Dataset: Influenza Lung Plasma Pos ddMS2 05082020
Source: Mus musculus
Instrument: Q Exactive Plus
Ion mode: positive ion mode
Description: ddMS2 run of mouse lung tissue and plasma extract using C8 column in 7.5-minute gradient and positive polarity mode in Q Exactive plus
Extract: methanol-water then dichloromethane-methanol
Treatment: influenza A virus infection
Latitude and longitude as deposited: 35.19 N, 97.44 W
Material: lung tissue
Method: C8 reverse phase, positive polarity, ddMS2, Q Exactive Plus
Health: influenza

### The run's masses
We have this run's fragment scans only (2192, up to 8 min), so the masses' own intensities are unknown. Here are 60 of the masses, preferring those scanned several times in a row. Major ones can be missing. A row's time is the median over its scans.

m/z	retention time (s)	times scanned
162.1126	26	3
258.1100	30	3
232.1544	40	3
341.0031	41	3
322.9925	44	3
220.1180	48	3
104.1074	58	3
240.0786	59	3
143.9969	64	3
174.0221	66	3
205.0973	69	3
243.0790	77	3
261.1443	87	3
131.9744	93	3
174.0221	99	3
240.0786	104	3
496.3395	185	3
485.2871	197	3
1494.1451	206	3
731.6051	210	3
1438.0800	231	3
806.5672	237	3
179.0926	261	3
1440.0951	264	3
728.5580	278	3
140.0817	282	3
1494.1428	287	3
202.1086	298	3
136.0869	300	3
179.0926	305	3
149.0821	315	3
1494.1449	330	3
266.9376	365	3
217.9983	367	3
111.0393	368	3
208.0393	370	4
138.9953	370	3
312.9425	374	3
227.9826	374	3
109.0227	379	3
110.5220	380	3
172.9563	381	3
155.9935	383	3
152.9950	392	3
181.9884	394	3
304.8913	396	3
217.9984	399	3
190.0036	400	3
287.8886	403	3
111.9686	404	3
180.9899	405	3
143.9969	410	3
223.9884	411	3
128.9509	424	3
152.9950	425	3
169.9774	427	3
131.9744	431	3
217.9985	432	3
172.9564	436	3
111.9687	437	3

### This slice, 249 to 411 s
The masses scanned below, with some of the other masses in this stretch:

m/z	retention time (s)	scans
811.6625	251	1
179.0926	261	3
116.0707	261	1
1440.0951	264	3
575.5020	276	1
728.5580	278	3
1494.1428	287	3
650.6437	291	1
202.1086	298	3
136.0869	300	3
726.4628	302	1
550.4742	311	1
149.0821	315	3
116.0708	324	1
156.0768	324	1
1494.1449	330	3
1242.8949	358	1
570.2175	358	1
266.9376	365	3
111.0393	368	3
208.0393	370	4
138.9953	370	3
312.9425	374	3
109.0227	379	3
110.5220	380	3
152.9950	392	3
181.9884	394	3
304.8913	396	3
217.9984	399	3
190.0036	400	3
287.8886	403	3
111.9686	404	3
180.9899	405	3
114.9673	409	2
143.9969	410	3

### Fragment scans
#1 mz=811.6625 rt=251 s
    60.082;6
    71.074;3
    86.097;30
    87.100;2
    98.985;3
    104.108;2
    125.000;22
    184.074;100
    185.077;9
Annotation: Low-mass fragments fit 86.097 C5H12N+, 60.082 C3H10N+.

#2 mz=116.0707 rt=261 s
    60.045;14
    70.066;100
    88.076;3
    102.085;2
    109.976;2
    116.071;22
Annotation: Likely Proline, O=C(O)C1CCCN1 (C5H9NO2, [M+H]+). Confidence 0.85. Likely class: Carboxylic acids and derivatives.
Peak formulas, by exact mass:
  60.045: C2H6NO+ (C3H4O lost)
  70.066: C4H8N+ pyrrolinium (proline/pyrrolidine immonium)
  116.071: C5H10NO2+ precursor
Candidates for C5H9NO2 [M+H]+, with the chance of each:
  0.85 Proline, O=C(O)C1CCCN1
  0.15 something else

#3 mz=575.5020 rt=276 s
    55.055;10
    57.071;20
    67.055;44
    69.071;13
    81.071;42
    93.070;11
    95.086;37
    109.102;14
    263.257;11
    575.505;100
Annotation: Ion C37H67O4+, likely [M+H-H2O]+ of C37H68O5; structure open. Confidence 0.89. Likely class: Glycerolipids.
Peak formulas, by exact mass:
  55.055: C4H7+
  57.071: C4H9+
  67.055: C5H7+
  69.071: C5H9+
  81.071: C6H9+
  93.070: C7H9+
  95.086: C7H11+
  109.102: C8H13+
  575.505: C37H67O4+ precursor

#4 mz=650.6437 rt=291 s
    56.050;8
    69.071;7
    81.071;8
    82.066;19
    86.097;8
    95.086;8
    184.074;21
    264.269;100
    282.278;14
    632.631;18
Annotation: The ion is C42H84NO3+.

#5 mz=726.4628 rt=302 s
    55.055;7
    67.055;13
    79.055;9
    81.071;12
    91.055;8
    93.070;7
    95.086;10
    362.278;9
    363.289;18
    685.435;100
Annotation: Low-mass fragments fit 95.086 C7H11+, 93.070 C7H9+, 91.055 C7H7+, 81.071 C6H9+, 79.055 C6H7+, 67.055 C5H7+, 55.055 C4H7+.

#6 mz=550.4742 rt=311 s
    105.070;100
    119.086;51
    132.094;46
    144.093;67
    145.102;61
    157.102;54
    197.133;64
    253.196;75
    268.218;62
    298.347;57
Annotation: Low-mass fragments fit 157.102 C12H13+, 145.102 C11H13+, 119.086 C9H11+, 105.070 C8H9+. Ranked ion formulas (unconfirmed): C34H65NO2P+, score 0.10.

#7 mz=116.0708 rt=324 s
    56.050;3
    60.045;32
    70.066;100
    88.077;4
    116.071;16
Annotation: Likely Proline, O=C(O)C1CCCN1 (C5H9NO2, [M+H]+). Confidence 0.85. Likely class: Carboxylic acids and derivatives.
Peak formulas, by exact mass:
  60.045: C2H6NO+ (C3H4O lost)
  70.066: C4H8N+ pyrrolinium (proline/pyrrolidine immonium)
  116.071: C5H10NO2+ precursor
Candidates for C5H9NO2 [M+H]+, with the chance of each:
  0.85 Proline, O=C(O)C1CCCN1
  0.15 something else

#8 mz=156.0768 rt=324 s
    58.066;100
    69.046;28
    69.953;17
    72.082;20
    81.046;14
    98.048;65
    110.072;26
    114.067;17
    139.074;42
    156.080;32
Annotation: Ion C6H10N3O2+, likely [M+H]+ of C6H9N3O2; structure open. Confidence 0.74.
Peak formulas, by exact mass:
  58.066: C3H8N+ (C3H2N2O2 lost)
  69.046: C3H5N2+ (C3H5NO2 lost)
  72.082: C4H10N+ (C2N2O2 lost)
  81.046: C4H5N2+ (C2H5NO2 lost)
  110.072: C5H8N3+ (CH2O2 lost)
  114.067: C4H8N3O+ (C2H2O lost)
  139.074: C6H9N3O+•
Candidates for C6H9N3O2 [M+H]+, with the chance of each:
  0.36 histidine, NC(Cc1c[nH]cn1)C(=O)O
  0.64 something else

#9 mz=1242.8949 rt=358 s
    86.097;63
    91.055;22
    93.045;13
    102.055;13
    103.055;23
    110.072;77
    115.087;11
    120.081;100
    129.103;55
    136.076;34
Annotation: Low-mass fragments fit 120.081 C8H10N+, 115.087 C5H11N2O+, 110.072 C5H8N3+, 103.055 C8H7+, 102.055 C4H8NO2+, 93.045 C5H5N2+, 91.055 C7H7+, 86.097 C5H12N+. Possible markers: 120.081 (phenylalanine immonium), 110.072 (histidine immonium), 91.055 (benzyl or tropylium).

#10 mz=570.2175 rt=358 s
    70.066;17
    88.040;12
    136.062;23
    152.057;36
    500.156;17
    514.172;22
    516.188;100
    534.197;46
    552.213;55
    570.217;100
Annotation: Losses from the precursor: 3 H2O to 516.188. Low-mass fragments fit 88.040 C3H6NO2+, 70.066 C4H8N+. Possible markers: 70.066 (proline immonium).

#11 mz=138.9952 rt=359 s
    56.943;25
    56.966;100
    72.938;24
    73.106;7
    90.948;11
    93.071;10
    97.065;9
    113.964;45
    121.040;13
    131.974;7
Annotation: Reads as inorganic or metal-containing ion. Confidence 0.80.

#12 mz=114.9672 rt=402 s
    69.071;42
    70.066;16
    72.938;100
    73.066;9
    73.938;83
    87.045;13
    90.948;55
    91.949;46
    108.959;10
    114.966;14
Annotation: Not annotated.

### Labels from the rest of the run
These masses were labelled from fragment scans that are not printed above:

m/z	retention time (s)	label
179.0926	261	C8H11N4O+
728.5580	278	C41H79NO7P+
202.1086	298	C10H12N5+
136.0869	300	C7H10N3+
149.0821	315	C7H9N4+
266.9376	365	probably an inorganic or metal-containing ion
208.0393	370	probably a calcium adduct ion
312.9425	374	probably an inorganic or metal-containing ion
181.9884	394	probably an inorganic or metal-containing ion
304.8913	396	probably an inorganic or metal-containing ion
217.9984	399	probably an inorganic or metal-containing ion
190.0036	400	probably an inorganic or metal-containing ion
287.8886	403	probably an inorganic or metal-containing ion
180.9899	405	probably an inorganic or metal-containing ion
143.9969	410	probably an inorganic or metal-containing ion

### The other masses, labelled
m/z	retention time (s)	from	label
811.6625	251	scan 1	unlabelled
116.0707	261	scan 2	likely Proline, C5H9NO2 [M+H]+
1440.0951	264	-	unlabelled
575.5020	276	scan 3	probably C37H68O5 [M+H-H2O]+
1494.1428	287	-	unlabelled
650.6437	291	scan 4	probably C42H84NO3+
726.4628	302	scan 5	unlabelled
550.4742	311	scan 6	unlabelled
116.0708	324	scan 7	likely Proline, C5H9NO2 [M+H]+
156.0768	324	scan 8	probably C6H9N3O2 [M+H]+
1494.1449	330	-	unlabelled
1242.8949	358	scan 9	unlabelled
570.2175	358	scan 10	unlabelled
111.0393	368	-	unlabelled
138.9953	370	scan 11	probably an inorganic or metal-containing ion
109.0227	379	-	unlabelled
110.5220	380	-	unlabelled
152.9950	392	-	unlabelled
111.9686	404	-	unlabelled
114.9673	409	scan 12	unlabelled